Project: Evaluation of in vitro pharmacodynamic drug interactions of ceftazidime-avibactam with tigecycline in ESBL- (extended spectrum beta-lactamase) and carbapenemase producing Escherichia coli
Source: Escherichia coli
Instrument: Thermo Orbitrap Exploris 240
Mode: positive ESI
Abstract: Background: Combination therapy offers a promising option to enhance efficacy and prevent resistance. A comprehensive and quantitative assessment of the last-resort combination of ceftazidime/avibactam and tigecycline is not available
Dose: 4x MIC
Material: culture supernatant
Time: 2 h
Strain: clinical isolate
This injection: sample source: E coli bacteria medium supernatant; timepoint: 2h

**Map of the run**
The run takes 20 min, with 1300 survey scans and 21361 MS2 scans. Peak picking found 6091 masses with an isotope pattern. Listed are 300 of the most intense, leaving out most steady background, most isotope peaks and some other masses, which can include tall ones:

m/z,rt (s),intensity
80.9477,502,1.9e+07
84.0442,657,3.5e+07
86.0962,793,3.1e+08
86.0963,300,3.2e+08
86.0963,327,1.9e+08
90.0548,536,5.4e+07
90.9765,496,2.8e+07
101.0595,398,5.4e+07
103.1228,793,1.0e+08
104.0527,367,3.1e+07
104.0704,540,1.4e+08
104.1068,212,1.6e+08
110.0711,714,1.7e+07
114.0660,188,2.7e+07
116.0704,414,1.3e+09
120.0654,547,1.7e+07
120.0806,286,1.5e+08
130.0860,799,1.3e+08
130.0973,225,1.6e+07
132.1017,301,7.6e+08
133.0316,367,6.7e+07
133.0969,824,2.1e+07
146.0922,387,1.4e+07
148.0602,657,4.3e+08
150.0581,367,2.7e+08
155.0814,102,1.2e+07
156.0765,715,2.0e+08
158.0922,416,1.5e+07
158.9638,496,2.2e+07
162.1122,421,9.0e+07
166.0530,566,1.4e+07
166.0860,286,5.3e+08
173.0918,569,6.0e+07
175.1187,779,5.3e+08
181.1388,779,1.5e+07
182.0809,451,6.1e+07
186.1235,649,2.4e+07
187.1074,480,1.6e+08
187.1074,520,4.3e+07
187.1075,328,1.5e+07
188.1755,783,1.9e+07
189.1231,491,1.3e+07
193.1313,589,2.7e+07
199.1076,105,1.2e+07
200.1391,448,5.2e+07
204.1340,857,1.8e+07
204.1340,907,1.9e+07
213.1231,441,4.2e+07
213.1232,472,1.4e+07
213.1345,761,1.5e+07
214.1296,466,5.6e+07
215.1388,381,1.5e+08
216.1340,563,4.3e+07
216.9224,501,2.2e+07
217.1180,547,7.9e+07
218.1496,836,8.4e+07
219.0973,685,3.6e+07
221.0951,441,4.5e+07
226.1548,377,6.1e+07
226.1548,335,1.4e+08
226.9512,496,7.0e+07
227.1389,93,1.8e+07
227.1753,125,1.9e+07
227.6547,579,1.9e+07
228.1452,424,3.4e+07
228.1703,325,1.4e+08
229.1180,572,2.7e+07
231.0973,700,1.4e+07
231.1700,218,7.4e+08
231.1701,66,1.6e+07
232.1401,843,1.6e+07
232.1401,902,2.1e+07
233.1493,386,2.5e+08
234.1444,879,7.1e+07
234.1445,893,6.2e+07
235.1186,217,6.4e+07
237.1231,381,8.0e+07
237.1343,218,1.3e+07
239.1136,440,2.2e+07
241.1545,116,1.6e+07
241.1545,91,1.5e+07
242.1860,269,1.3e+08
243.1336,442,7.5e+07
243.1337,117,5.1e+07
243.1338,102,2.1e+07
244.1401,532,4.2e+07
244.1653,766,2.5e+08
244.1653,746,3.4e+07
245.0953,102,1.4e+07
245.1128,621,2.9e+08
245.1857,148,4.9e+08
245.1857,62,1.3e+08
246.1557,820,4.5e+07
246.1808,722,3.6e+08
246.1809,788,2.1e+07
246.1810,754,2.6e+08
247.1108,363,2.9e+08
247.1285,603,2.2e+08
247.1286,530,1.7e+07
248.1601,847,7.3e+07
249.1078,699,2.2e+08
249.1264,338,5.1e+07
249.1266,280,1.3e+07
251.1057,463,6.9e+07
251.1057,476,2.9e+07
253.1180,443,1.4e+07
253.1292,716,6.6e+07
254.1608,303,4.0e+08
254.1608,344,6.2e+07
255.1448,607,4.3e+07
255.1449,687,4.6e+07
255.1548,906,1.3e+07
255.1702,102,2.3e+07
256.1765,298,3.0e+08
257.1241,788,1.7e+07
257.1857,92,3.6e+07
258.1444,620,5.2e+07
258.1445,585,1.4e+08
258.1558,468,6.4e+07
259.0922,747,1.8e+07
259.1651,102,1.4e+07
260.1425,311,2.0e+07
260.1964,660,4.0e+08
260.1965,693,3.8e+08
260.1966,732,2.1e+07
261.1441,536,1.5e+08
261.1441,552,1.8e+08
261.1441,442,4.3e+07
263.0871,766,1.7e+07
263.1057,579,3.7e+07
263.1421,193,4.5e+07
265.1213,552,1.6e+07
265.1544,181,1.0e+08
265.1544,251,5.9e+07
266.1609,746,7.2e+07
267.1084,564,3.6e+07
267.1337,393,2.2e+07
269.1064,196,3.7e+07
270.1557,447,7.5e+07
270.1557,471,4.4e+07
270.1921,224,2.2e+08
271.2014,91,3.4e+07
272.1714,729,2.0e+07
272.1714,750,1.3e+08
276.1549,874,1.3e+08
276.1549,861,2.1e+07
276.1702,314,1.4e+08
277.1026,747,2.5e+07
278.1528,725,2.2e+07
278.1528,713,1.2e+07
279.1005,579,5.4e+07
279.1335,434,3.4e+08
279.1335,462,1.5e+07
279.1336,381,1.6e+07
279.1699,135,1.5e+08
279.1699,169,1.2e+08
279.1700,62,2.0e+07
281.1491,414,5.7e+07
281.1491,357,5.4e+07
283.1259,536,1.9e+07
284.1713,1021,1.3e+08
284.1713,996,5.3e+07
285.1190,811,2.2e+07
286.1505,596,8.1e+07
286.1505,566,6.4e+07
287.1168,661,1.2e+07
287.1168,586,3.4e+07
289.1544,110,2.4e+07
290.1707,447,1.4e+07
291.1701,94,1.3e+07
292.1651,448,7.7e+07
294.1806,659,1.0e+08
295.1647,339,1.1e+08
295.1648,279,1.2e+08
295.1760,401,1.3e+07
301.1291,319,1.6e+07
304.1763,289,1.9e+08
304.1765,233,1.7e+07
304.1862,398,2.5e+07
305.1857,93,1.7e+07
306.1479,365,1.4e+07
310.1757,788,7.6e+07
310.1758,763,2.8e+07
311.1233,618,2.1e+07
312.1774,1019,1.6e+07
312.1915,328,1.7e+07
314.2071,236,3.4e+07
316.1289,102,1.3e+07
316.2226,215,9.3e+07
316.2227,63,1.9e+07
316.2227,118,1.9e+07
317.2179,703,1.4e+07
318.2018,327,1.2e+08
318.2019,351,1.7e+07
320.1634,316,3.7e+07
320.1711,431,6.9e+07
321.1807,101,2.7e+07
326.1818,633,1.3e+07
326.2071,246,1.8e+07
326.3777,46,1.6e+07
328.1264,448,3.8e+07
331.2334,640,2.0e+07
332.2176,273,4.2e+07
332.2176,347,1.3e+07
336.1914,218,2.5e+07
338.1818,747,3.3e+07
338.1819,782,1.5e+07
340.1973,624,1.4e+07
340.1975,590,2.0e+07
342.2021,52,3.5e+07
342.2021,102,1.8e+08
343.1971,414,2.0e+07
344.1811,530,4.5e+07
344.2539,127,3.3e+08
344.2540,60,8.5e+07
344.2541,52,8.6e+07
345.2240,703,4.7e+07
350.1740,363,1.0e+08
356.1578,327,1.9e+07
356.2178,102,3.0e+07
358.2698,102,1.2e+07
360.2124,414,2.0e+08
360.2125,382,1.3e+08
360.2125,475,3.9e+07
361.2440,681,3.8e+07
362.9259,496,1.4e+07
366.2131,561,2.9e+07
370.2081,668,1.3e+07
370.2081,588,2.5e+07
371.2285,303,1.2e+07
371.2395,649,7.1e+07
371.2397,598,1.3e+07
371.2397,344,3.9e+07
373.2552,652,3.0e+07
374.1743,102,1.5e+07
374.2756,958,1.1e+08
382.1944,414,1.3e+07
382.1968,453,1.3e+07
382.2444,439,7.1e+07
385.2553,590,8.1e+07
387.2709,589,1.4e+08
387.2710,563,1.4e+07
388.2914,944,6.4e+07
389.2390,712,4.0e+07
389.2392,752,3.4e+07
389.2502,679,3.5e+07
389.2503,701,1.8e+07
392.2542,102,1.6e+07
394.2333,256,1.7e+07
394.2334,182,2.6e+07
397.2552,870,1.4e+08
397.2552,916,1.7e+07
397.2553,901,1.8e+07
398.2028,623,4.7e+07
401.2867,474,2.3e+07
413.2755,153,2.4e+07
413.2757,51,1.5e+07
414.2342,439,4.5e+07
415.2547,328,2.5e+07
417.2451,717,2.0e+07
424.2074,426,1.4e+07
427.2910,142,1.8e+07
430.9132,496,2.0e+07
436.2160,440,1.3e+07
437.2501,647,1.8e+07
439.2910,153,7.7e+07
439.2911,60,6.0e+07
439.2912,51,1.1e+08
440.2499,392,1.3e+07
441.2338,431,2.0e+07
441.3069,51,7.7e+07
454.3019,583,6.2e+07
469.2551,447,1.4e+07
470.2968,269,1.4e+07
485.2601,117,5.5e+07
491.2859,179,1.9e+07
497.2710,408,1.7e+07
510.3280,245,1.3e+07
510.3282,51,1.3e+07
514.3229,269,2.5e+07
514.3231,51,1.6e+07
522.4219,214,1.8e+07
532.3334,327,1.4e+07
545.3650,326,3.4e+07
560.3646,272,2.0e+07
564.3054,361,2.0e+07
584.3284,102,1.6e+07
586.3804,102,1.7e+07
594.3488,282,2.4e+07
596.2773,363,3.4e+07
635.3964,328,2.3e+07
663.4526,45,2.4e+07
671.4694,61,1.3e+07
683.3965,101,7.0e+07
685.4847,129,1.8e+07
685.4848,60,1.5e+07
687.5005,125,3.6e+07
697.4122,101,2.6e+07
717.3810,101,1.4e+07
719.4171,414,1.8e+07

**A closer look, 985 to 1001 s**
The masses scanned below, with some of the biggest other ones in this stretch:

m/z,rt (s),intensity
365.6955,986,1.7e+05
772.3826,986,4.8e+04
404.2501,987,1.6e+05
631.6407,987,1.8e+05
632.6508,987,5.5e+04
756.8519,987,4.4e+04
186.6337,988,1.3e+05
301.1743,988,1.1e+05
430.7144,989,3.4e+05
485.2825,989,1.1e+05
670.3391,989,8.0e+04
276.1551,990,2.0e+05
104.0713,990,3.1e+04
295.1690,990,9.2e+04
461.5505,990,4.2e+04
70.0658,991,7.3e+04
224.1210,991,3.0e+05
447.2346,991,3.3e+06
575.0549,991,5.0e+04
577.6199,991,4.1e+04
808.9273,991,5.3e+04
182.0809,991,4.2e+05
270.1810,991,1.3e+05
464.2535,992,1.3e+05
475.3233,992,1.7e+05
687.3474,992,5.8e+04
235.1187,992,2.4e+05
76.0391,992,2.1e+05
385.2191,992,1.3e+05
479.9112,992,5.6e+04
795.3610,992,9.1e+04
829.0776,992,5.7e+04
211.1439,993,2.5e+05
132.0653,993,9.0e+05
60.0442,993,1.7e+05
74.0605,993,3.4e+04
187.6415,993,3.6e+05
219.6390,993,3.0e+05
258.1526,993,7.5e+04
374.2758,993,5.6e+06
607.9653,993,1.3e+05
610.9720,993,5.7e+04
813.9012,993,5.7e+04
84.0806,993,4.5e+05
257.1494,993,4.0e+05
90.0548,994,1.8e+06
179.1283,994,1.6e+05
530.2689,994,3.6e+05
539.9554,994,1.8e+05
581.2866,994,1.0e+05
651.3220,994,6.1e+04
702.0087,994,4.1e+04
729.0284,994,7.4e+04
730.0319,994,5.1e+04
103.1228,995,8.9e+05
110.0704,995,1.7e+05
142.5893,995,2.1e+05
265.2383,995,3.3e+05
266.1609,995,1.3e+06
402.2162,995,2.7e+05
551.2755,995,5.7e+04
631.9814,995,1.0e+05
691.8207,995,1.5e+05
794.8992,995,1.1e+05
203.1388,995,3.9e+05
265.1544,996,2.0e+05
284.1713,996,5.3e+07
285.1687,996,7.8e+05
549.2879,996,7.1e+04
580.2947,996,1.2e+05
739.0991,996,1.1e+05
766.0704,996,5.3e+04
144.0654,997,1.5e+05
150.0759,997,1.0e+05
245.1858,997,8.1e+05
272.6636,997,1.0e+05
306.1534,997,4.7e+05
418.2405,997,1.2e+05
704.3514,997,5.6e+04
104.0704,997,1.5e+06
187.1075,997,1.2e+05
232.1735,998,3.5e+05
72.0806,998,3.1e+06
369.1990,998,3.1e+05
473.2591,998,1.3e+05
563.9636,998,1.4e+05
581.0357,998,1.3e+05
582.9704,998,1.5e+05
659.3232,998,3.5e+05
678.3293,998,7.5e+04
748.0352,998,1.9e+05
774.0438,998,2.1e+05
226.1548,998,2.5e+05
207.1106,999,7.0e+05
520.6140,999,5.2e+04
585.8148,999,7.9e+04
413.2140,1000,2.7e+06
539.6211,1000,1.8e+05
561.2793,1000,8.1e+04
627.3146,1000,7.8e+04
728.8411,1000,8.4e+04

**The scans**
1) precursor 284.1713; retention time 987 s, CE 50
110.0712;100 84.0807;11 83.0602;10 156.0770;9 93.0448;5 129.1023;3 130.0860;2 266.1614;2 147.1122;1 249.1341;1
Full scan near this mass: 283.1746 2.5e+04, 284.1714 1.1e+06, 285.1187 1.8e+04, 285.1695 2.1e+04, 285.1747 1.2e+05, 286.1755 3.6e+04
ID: Tentatively Histidinyl-Lysine, NCCCCC(NC(=O)C(N)Cc1c[nH]cn1)C(=O)O or a related isomer (C12H21N5O3, [M+H]+). Class: Carboxylic acids and derivatives.
Annotated peaks:
156.0770: C6H10N3O2+
110.0712: C5H8N3+
93.0448: C5H5N2+
84.0807: C5H10N+
83.0602: C4H7N2+
Chance of each structure for C12H21N5O3 [M+H]+:
Histidinyl-Lysine, NCCCCC(NC(=O)C(N)Cc1c[nH]cn1)C(=O)O (0.33)
lysylhistidine, NCCCCC(N)C(=O)NC(Cc1cnc[nH]1)C(=O)O (0.14)
something else (0.53)

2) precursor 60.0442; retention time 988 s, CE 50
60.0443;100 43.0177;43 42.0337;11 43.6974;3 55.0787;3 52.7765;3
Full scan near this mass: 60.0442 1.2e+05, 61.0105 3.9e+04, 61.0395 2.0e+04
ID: The ion is C2H6NO+.
Annotated peaks:
60.0443: C2H6NO+ precursor
43.0177: C2H3O+
42.0337: C2H4N+
Chance of each structure for C2H5NO [M+H]+:
N-Methylformamide, CNC=O (0.17)
Aminoacetaldehyde, NCC=O (0.03)
something else (0.80)

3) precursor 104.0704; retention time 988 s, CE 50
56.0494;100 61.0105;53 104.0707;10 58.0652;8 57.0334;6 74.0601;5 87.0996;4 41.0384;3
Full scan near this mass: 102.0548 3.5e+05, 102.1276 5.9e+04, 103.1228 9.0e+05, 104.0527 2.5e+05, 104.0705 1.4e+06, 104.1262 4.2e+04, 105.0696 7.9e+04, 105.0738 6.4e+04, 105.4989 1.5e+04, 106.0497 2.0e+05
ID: C4H10NO2+; most likely C4H9NO2 as [M+H]+. No structure assigned.
Annotated peaks:
104.0707: C4H10NO2+ precursor
74.0601: C3H8NO+
58.0652: C3H8N+
57.0334: C3H5O+
56.0494: C3H6N+
Chance of each structure for C4H9NO2 [M+H]+:
(3-aminooxetan-3-yl)methanol, NC1(CO)COC1 (0.11)
something else (0.89)

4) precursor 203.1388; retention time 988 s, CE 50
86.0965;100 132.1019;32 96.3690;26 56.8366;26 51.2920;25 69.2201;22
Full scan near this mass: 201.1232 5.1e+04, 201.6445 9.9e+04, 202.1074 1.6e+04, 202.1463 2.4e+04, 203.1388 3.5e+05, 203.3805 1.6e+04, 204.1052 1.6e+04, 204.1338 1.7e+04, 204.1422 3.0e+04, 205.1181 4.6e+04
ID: C9H19N2O3+; most likely C9H18N2O3 as [M+H]+. No structure assigned. Class: Carboxylic acids and derivatives.
Annotated peaks:
132.1019: C6H14NO2+
86.0965: C5H12N+
Chance of each structure for C9H18N2O3 [M+H]+:
Ala-Leu, CC(C)CC(NC(=O)C(C)N)C(=O)O (0.39)
Ala-Ile, CCC(C)C(NC(=O)C(C)N)C(=O)O (0.10)
something else (0.51)

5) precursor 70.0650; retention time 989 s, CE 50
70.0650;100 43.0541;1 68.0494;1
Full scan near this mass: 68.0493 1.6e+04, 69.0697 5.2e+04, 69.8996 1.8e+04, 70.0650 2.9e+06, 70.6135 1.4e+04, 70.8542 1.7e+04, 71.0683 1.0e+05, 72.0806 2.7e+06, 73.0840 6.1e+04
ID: The ion is C4H8N+.
Annotated peaks:
70.0650: C4H8N+ precursor
43.0541: C3H7+

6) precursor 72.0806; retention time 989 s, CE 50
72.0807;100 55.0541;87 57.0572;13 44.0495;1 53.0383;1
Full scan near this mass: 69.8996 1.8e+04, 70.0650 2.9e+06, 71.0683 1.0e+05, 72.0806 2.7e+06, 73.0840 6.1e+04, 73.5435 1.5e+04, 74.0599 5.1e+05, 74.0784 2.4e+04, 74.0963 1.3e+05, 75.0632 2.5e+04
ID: The ion is C4H10N+.
Annotated peaks:
72.0807: C4H10N+ precursor
55.0541: C4H7+

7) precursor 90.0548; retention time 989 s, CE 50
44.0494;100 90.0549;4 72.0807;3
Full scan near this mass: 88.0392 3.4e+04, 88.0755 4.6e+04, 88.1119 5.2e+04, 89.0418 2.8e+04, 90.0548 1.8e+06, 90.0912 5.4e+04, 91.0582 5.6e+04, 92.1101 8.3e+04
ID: Tentatively Alanine, CC(N)C(=O)O (C3H7NO2, [M+H]+). Class: Carboxylic acids and derivatives.
Annotated peaks:
90.0549: C3H8NO2+ precursor
44.0494: C2H6N+
Chance of each structure for C3H7NO2 [M+H]+:
Alanine, CC(N)C(=O)O (0.51)
Sarcosine, CNCC(=O)O (0.13)
something else (0.36)

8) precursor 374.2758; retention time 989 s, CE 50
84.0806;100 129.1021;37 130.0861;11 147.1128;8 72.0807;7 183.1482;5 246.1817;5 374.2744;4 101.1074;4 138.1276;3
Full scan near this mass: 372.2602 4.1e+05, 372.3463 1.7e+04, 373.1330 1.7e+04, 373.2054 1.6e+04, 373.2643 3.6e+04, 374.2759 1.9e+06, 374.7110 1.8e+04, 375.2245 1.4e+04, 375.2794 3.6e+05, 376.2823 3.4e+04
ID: Tentatively lysylvalyllysine, CC(C)C(NC(=O)C(N)CCCCN)C(=O)NC(CCCCN)C(=O)O or a related isomer (C17H35N5O4, [M+H]+). Class: Polypeptides.
Annotated peaks:
374.2744: C17H36N5O4+ precursor
246.1817: C11H24N3O3+
183.1482: C10H19N2O+
147.1128: C6H15N2O2+
130.0861: C6H12NO2+
129.1021: C6H13N2O+
84.0806: C5H10N+
72.0807: C4H10N+

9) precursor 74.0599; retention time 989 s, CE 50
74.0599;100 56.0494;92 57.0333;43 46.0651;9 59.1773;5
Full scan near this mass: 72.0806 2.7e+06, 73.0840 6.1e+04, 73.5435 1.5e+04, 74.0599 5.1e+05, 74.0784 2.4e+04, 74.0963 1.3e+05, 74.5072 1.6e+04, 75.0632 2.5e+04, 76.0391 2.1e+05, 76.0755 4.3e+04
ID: C3H8NO+; most likely C3H7NO as [M+H]+. No structure assigned.
Annotated peaks:
74.0599: C3H8NO+ precursor
57.0333: C3H5O+
56.0494: C3H6N+
46.0651: C2H8N+
Chance of each structure for C3H7NO [M+H]+:
Aminoacetone, CC(=O)CN (0.39)
Propanamide, CCC(N)=O (0.09)
2-aminoprop-2-en-1-ol, C=C(N)CO (0.03)
something else (0.49)

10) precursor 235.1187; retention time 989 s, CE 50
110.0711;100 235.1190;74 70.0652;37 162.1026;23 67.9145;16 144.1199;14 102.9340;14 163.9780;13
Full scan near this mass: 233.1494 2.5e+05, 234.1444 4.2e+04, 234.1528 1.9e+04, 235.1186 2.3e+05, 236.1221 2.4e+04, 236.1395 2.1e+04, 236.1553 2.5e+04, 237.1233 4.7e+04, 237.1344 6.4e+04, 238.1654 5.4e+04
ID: Likely Cyclo(his-pro), O=C1C(Cc2cnc[nH]2)N=C(O)C2CCCN12 (C11H14N4O2, [M+H]+). Class: Carboxylic acids and derivatives.
Annotated peaks:
235.1190: C11H15N4O2+ precursor
162.1026: C9H12N3+
110.0711: C5H8N3+ histidine immonium
70.0652: C4H8N+ pyrrolinium (proline/pyrrolidine immonium)
Chance of each structure for C11H14N4O2 [M+H]+:
Cyclo(his-pro), O=C1C(Cc2cnc[nH]2)N=C(O)C2CCCN12 (0.80)
something else (0.20)

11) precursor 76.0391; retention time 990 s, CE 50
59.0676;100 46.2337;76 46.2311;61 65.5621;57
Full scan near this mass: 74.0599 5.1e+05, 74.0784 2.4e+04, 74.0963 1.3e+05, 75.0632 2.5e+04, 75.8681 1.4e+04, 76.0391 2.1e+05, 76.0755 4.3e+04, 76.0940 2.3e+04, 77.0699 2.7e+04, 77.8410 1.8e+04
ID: Ion formula probably C2H6NO2+. This scan alone may not settle the call. Much of the strong signal is not assigned to this ion.

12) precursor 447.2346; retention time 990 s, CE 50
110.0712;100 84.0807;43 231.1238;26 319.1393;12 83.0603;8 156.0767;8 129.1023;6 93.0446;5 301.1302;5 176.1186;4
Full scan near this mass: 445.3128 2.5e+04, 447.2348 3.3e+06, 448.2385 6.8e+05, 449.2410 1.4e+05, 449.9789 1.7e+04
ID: [M+H]+ of C21H30N6O5; probably NCCCCC(N)C(=O)NC(Cc1cnc[nH]1)C(=O)NC(Cc1ccc(O)cc1)C(=O)O or a near isomer. Class: Polypeptides.
Annotated peaks:
319.1393: C15H19N4O4+
231.1238: C12H15N4O+
156.0767: C6H10N3O2+
129.1023: C6H13N2O+
110.0712: C5H8N3+
93.0446: C5H5N2+
84.0807: C5H10N+
83.0603: C4H7N2+

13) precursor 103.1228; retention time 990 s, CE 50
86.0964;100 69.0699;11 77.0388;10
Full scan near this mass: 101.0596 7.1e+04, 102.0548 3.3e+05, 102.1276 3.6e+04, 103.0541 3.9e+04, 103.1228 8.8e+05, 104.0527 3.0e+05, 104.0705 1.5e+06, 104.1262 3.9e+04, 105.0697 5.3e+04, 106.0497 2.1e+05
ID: Likely Cadaverine, NCCCCCN (C5H14N2, [M+H]+). Class: Organonitrogen compounds.
Annotated peaks:
86.0964: C5H12N+
Chance of each structure for C5H14N2 [M+H]+:
Cadaverine, NCCCCCN (0.86)
something else (0.14)

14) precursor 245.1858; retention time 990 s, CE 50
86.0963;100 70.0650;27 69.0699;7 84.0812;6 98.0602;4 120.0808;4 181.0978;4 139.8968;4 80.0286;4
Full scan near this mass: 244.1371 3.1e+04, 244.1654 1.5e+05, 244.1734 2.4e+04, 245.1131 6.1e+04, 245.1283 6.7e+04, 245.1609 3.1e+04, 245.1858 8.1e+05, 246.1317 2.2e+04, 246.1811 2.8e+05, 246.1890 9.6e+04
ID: Tentatively H-Leu-Ile-OH, CCC(C)C(NC(=O)C(N)CC(C)C)C(=O)O or a related isomer (C12H24N2O3, [M+H]+). Class: Carboxylic acids and derivatives.
Annotated peaks:
98.0602: C5H8NO+
86.0963: C5H12N+
84.0812: C5H10N+
70.0650: C4H8N+
69.0699: C5H9+

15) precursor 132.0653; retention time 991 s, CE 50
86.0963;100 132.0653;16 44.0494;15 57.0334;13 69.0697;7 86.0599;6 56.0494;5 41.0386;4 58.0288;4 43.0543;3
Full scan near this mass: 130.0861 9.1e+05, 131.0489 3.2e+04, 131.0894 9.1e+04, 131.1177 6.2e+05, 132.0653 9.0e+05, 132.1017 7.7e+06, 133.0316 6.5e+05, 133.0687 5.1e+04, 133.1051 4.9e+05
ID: The ion is C5H10NO3+. Much of the strong signal is not assigned to this ion. The spectrum may be mixed.

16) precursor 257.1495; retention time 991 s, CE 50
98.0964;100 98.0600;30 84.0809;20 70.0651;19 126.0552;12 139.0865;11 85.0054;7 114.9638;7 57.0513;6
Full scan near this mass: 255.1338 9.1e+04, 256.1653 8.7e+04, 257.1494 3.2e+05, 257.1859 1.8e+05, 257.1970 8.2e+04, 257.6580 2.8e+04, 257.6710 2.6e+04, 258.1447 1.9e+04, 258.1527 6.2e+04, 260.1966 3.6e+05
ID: C12H21N2O4+; most likely C12H20N2O4 as [M+H]+. No structure assigned. Class: Carboxylic acids and derivatives.
Annotated peaks:
139.0865: C7H11N2O+
126.0552: C6H8NO2+
98.0964: C6H12N+
98.0600: C5H8NO+
84.0809: C5H10N+
70.0651: C4H8N+
Chance of each structure for C12H20N2O4 [M+H]+:
CCC(C)C(NC(=O)CN1CCCC1=O)C(=O)O (0.10)
CC(C)CC(NC(=O)C1CCCN1C=O)C(=O)O (in silico) (0.06)
CCC(C)C(NC(=O)C1CCCN1C=O)C(=O)O (in silico) (0.05)
CC(C)CC(NC(=O)CN1CCCC1=O)C(=O)O (0.03)
something else (0.76)

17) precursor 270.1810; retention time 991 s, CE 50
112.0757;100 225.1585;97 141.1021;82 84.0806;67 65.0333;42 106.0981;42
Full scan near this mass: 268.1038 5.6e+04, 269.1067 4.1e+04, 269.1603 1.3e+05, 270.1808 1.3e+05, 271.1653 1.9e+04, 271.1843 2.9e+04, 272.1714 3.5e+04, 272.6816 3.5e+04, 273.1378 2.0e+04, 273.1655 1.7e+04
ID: Ion formula probably C13H24N3O3+. This scan alone may not settle the call.
Annotated peaks:
141.1021: C7H13N2O+
112.0757: C6H10NO+
106.0981: C3H12N3O+
84.0806: C5H10N+

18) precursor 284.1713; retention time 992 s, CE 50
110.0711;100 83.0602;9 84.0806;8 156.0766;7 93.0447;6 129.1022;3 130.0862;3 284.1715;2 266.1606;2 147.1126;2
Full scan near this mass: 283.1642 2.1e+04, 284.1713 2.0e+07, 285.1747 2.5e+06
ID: Tentatively Histidinyl-Lysine, NCCCCC(NC(=O)C(N)Cc1c[nH]cn1)C(=O)O or a related isomer (C12H21N5O3, [M+H]+). Class: Carboxylic acids and derivatives.
Annotated peaks:
284.1715: C12H22N5O3+ precursor
156.0766: C6H10N3O2+
110.0711: C5H8N3+
93.0447: C5H5N2+
84.0806: C5H10N+
83.0602: C4H7N2+
Chance of each structure for C12H21N5O3 [M+H]+:
Histidinyl-Lysine, NCCCCC(NC(=O)C(N)Cc1c[nH]cn1)C(=O)O (0.33)
lysylhistidine, NCCCCC(N)C(=O)NC(Cc1cnc[nH]1)C(=O)O (0.14)
something else (0.53)

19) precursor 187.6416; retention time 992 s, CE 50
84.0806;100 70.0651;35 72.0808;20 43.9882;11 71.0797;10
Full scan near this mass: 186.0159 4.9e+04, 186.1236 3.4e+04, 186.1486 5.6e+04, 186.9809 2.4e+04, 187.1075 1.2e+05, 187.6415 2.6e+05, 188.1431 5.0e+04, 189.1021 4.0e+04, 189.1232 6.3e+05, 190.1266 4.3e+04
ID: No formula scored well. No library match.

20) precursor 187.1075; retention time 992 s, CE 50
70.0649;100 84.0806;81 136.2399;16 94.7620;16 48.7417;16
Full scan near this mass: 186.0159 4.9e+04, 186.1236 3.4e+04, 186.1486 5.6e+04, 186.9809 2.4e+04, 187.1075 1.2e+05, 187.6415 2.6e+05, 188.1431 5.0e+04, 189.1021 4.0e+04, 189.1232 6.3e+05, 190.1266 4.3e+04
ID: C8H15N2O3+; most likely C8H14N2O3 as [M+H]+. No structure assigned. Class: Carboxylic acids and derivatives.
Annotated peaks:
84.0806: C5H10N+
70.0649: C4H8N+

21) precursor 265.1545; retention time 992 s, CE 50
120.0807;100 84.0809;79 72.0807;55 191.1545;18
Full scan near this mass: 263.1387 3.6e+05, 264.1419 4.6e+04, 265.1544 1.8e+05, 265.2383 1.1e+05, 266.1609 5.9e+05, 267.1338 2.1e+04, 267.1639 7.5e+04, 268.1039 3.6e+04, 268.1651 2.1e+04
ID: [M+H]+ of C14H20N2O3; probably Valylphenylalanine, CC(C)C(N)C(=O)NC(Cc1ccccc1)C(=O)O or a near isomer. Class: Carboxylic acids and derivatives.
Annotated peaks:
191.1545: C12H19N2+
120.0807: C8H10N+
84.0809: C5H10N+
72.0807: C4H10N+
Chance of each structure for C14H20N2O3 [M+H]+:
Valylphenylalanine, CC(C)C(N)C(=O)NC(Cc1ccccc1)C(=O)O (0.29)
something else (0.71)

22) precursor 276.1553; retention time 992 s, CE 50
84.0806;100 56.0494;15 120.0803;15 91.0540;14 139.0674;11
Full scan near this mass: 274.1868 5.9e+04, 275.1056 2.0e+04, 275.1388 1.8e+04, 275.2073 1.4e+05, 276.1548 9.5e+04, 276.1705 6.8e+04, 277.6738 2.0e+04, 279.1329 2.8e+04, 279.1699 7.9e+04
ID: C11H22N3O5+; most likely C11H21N3O5 as [M+H]+. No structure assigned. This scan alone may not settle the call.
Annotated peaks:
120.0803: C8H10N+
91.0540: C7H7+
84.0806: C5H10N+
56.0494: C3H6N+
Chance of each structure for C11H21N3O5 [M+H]+:
lysylglutamic acid, NCCCCC(N)C(=O)NC(CCC(=O)O)C(=O)O (0.34)
gamma-Glutamyllysine, NCCCCC(NC(=O)CCC(N)C(=O)O)C(=O)O (0.08)
NC(CCCCNC(=O)CCC(N)C(=O)O)C(=O)O (0.04)
something else (0.54)

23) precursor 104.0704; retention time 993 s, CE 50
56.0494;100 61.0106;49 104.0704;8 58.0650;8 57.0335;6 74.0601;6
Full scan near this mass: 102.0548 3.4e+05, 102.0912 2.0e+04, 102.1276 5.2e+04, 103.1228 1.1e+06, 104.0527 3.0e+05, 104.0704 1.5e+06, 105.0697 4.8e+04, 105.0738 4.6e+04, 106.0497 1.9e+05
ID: C4H10NO2+; most likely C4H9NO2 as [M+H]+. No structure assigned.
Annotated peaks:
104.0704: C4H10NO2+ precursor
74.0601: C3H8NO+
58.0650: C3H8N+
57.0335: C3H5O+
56.0494: C3H6N+
Chance of each structure for C4H9NO2 [M+H]+:
(3-aminooxetan-3-yl)methanol, NC1(CO)COC1 (0.11)
something else (0.89)

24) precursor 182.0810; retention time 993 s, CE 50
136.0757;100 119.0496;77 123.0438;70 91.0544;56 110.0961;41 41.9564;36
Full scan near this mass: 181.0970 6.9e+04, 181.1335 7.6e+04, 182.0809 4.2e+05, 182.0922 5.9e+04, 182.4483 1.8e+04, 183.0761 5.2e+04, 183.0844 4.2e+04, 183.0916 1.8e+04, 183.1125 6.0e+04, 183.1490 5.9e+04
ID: Likely Tyrosine, NC(Cc1ccc(O)cc1)C(=O)O (C9H11NO3, [M+H]+). Class: Carboxylic acids and derivatives.
Annotated peaks:
136.0757: C8H10NO+ tyrosine immonium
123.0438: C7H7O2+
119.0496: C8H7O+
110.0961: C7H12N+
91.0544: C7H7+ benzyl/tropylium
Chance of each structure for C9H11NO3 [M+H]+:
Tyrosine, NC(Cc1ccc(O)cc1)C(=O)O (0.89)
something else (0.11)

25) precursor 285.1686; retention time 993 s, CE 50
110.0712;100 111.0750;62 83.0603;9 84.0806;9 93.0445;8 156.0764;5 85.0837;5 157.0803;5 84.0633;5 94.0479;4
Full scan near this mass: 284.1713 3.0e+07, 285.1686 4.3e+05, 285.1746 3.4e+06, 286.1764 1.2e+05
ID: Low-mass fragments fit 110.0712 C5H8N3+, 93.0445 C5H5N2+, 84.0806 C5H10N+, 83.0603 C4H7N2+. No formula scored well. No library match. The spectrum may be mixed.

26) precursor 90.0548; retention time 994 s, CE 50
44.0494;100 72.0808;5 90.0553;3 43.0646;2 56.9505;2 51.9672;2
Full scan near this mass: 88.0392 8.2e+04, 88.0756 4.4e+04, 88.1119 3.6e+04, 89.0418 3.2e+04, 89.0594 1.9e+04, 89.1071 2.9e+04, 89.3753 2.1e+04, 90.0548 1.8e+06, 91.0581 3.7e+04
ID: C3H8NO2+; most likely C3H7NO2 as [M+H]+. No structure assigned.
Annotated peaks:
90.0553: C3H8NO2+ precursor
44.0494: C2H6N+
Chance of each structure for C3H7NO2 [M+H]+:
Sarcosine, CNCC(=O)O (0.37)
something else (0.63)

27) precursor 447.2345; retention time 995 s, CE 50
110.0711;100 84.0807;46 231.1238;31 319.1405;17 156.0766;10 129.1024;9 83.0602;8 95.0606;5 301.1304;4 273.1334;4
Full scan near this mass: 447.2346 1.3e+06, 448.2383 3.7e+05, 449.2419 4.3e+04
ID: [M+H]+ of C21H30N6O5; probably NCCCCC(N)C(=O)NC(Cc1cnc[nH]1)C(=O)NC(Cc1ccc(O)cc1)C(=O)O or a near isomer. Class: Polypeptides.
Annotated peaks:
319.1405: C15H19N4O4+
273.1334: C14H17N4O2+
231.1238: C12H15N4O+
156.0766: C6H10N3O2+
129.1024: C6H13N2O+
110.0711: C5H8N3+
95.0606: C5H7N2+
84.0807: C5H10N+
83.0602: C4H7N2+

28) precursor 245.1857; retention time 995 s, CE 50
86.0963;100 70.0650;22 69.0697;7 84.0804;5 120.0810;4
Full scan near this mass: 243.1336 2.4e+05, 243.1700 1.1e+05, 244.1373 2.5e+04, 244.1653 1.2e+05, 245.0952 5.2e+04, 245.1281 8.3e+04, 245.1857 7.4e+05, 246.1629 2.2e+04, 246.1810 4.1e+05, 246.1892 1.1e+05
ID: Tentatively H-Leu-Ile-OH, CCC(C)C(NC(=O)C(N)CC(C)C)C(=O)O or a related isomer (C12H24N2O3, [M+H]+). Class: Carboxylic acids and derivatives.
Annotated peaks:
86.0963: C5H12N+
84.0804: C5H10N+
70.0650: C4H8N+
69.0697: C5H9+

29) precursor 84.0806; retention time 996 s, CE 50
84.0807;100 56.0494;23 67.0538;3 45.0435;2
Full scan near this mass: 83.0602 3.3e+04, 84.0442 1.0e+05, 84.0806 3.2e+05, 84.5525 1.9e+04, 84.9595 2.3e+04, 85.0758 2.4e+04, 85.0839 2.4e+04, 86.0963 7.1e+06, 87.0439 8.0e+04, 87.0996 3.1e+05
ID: C5H10N+; most likely C5H9N as [M+H]+. No structure assigned.
Annotated peaks:
84.0807: C5H10N+ precursor
67.0538: C5H7+
56.0494: C3H6N+
Chance of each structure for C5H9N [M+H]+:
2-Methylbutyronitrile, CCC(C)C#N (0.32)
something else (0.68)

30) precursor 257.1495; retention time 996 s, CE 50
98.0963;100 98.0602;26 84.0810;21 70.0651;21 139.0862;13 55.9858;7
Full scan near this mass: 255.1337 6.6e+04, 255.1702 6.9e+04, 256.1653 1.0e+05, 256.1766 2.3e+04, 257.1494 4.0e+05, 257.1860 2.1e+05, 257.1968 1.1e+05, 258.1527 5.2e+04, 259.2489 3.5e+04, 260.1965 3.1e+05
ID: C12H21N2O4+; most likely C12H20N2O4 as [M+H]+. No structure assigned. Class: Carboxylic acids and derivatives.
Annotated peaks:
139.0862: C7H11N2O+
98.0963: C6H12N+
98.0602: C5H8NO+
84.0810: C5H10N+
70.0651: C4H8N+
Chance of each structure for C12H20N2O4 [M+H]+:
CCC(C)C(NC(=O)CN1CCCC1=O)C(=O)O (0.10)
CC(C)CC(NC(=O)C1CCCN1C=O)C(=O)O (in silico) (0.06)
CCC(C)C(NC(=O)C1CCCN1C=O)C(=O)O (in silico) (0.05)
CC(C)CC(NC(=O)CN1CCCC1=O)C(=O)O (0.03)
something else (0.76)

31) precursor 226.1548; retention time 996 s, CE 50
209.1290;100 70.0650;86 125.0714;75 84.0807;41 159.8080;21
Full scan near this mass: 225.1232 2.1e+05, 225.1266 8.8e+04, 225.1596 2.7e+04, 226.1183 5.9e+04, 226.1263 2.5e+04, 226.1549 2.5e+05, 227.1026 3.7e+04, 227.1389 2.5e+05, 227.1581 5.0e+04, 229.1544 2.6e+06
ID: C11H20N3O2+; most likely C11H19N3O2 as [M+H]+. No structure assigned. Class: Carboxylic acids and derivatives.
Annotated peaks:
209.1290: C11H17N2O2+
125.0714: C6H9N2O+
84.0807: C5H10N+
70.0650: C4H8N+

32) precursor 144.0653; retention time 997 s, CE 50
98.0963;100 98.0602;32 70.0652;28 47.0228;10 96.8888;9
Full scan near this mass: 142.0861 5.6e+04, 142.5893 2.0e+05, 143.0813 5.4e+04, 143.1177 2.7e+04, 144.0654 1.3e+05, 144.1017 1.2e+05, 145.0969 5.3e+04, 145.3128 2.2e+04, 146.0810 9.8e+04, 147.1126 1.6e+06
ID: The ion is C6H10NO3+. Much of the strong signal is not assigned to this ion.

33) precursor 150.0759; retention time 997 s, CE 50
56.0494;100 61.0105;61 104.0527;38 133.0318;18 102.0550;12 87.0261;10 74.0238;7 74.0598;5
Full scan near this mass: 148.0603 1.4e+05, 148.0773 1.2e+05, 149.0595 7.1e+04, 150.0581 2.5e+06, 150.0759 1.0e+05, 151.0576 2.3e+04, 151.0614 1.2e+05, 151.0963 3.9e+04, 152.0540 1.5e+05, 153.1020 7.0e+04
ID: C5H12NO4+; most likely C5H11NO4 as [M+H]+. No structure assigned. Much of the strong signal is not assigned to this ion. The spectrum may be mixed.

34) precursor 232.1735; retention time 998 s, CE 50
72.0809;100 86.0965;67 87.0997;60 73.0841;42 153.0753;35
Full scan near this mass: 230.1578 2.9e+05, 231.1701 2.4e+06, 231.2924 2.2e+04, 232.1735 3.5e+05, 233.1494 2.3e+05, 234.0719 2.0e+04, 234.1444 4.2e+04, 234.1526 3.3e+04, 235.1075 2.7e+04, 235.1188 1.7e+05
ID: Tentatively ValylIsoleucine, CCC(C)C(NC(=O)C(N)C(C)C)C(=O)O or a related isomer (C11H22N2O3, [M+H]+). Class: Carboxylic acids and derivatives. The selected precursor is its M+1 isotope peak.

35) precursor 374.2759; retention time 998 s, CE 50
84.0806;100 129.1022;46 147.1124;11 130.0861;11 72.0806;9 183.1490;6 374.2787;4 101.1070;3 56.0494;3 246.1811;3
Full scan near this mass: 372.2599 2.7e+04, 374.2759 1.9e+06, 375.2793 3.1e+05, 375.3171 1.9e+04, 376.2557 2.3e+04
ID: Tentatively lysylvalyllysine, CC(C)C(NC(=O)C(N)CCCCN)C(=O)NC(CCCCN)C(=O)O or a related isomer (C17H35N5O4, [M+H]+). Class: Polypeptides.
Annotated peaks:
374.2787: C17H36N5O4+ precursor
183.1490: C10H19N2O+
147.1124: C6H15N2O2+
130.0861: C6H12NO2+
129.1022: C6H13N2O+
84.0806: C5H10N+
72.0806: C4H10N+

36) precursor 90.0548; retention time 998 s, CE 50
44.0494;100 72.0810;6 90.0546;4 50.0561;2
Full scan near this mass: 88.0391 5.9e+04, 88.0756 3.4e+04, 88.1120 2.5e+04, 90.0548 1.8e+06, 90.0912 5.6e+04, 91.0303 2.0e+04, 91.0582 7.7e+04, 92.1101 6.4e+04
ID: C3H8NO2+; most likely C3H7NO2 as [M+H]+. No structure assigned.
Annotated peaks:
90.0546: C3H8NO2+ precursor
44.0494: C2H6N+
Chance of each structure for C3H7NO2 [M+H]+:
Alanine, CC(N)C(=O)O (0.34)
Sarcosine, CNCC(=O)O (0.04)
beta-Alanine, NCCC(=O)O (0.04)
something else (0.58)

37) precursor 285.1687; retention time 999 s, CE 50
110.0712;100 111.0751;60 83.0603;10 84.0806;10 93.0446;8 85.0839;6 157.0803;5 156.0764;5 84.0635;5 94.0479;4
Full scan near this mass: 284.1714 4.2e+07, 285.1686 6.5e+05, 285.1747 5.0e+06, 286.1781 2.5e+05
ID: Low-mass fragments fit 110.0712 C5H8N3+, 93.0446 C5H5N2+, 84.0806 C5H10N+, 83.0603 C4H7N2+. No formula scored well. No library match. The spectrum may be mixed.

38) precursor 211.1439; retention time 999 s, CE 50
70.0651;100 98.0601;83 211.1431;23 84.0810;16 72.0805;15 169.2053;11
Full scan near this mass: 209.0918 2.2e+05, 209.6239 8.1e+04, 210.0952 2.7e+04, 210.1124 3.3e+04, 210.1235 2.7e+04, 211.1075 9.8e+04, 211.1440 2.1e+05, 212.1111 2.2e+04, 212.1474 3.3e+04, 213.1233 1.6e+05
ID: C11H19N2O2+; most likely C11H18N2O2 as [M+H]+. No structure assigned. Class: Carboxylic acids and derivatives.
Annotated peaks:
211.1431: C11H19N2O2+ precursor
98.0601: C5H8NO+
84.0810: C5H10N+
72.0805: C4H10N+
70.0651: C4H8N+
Chance of each structure for C11H18N2O2 [M+H]+:
Cyclo(proline-leucine), CC(C)CC1NC(=O)C2CCCN2C1=O (0.37)
something else (0.63)

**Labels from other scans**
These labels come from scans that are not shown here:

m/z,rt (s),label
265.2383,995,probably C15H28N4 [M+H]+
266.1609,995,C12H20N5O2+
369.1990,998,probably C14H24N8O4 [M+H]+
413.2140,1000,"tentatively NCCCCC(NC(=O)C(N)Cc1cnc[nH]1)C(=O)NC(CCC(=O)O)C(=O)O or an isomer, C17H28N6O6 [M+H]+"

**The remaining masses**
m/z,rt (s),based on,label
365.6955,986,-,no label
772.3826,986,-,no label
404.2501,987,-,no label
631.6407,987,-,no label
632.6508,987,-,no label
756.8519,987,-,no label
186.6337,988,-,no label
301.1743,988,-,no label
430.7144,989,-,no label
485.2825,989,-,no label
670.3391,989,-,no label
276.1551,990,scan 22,probably C11H21N3O5 [M+H]+
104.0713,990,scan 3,probably C4H9NO2 [M+H]+
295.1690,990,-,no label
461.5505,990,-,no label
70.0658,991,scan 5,C4H8N+
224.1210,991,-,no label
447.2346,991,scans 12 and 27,"likely NCCCCC(N)C(=O)NC(Cc1cnc[nH]1)C(=O)NC(Cc1ccc(O)cc1)C(=O)O or an isomer, C21H30N6O5 [M+H]+"
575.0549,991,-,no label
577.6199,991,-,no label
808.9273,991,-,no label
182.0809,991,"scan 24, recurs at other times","likely Tyrosine, C9H11NO3 [M+H]+ (perhaps background, or a peak's tail)"
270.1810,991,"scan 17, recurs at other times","tentatively C13H24N3O3+ (perhaps background, or a peak's tail)"
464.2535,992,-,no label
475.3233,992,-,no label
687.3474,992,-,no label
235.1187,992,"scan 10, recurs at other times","likely Cyclo(his-pro), C11H14N4O2 [M+H]+ (perhaps background, or a peak's tail)"
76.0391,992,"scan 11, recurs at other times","tentatively C2H6NO2+ (the spectrum may be mixed) (perhaps background, or a peak's tail)"
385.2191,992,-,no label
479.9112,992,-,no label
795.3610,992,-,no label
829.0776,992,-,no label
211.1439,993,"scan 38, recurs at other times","probably C11H18N2O2 [M+H]+ (perhaps background, or a peak's tail)"
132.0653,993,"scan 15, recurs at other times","probably C5H10NO3+ (the spectrum may be mixed) (perhaps background, or a peak's tail)"
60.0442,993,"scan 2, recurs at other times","C2H6NO+ (perhaps background, or a peak's tail)"
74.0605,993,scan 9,probably C3H7NO [M+H]+
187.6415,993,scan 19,no label
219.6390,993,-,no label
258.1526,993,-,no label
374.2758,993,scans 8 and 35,"tentatively lysylvalyllysine or an isomer, C17H35N5O4 [M+H]+"
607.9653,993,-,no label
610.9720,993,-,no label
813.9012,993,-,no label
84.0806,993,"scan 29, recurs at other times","probably C5H9N [M+H]+ (perhaps background, or a peak's tail)"
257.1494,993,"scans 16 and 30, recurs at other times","probably C12H20N2O4 [M+H]+ (perhaps background, or a peak's tail)"
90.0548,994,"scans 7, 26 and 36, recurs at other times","tentatively Alanine, C3H7NO2 [M+H]+ (perhaps background, or a peak's tail)"
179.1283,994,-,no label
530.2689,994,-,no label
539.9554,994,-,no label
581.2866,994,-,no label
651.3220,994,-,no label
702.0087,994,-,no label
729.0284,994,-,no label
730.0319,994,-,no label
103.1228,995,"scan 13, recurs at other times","likely Cadaverine, C5H14N2 [M+H]+ (perhaps background, or a peak's tail)"
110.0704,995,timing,probably an in-source fragment of the molecule that gives 284.1713 (tentatively Histidinyl-Lysine or an isomer)
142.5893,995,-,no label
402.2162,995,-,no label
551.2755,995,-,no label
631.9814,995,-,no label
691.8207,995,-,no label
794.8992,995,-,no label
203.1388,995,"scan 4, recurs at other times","probably C9H18N2O3 [M+H]+ (perhaps background, or a peak's tail)"
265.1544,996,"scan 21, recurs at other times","likely Valylphenylalanine or an isomer, C14H20N2O3 [M+H]+ (perhaps background, or a peak's tail)"
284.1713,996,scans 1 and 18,"tentatively Histidinyl-Lysine or an isomer, C12H21N5O3 [M+H]+"
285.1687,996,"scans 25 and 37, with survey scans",probably an isotope peak of 284.1713
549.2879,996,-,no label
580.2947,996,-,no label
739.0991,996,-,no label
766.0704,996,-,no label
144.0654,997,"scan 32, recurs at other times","probably C6H10NO3+ (the spectrum may be mixed) (perhaps background, or a peak's tail)"
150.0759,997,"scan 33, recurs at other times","probably C5H11NO4 [M+H]+ (the spectrum may be mixed) (perhaps background, or a peak's tail)"
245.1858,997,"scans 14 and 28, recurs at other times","tentatively H-Leu-Ile-OH or an isomer, C12H24N2O3 [M+H]+ (perhaps background, or a peak's tail)"
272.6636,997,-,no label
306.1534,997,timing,probably [M+Na]+ of the molecule that gives 284.1713 (tentatively Histidinyl-Lysine or an isomer)
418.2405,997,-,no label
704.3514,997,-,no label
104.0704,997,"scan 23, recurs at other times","probably C4H9NO2 [M+H]+ (perhaps background, or a peak's tail)"
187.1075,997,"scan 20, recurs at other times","probably C8H14N2O3 [M+H]+ (perhaps background, or a peak's tail)"
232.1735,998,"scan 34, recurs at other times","perhaps an isotope peak of C11H23N2O3+ (perhaps background, or a peak's tail)"
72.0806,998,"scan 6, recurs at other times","C4H10N+ (perhaps background, or a peak's tail)"
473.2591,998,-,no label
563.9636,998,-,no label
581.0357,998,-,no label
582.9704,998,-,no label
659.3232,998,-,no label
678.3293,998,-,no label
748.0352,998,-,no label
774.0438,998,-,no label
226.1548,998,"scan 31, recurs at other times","probably C11H19N3O2 [M+H]+ (perhaps background, or a peak's tail)"
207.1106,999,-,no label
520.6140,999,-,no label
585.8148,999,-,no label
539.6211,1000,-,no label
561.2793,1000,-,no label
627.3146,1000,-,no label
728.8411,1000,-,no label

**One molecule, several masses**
- At 996 s, 3 masses probably come from one molecule, tentatively Histidinyl-Lysine or an isomer (C12H21N5O3): 284.1713 [M+H]+, 306.1534 [M+Na]+ and 110.0704 fragment.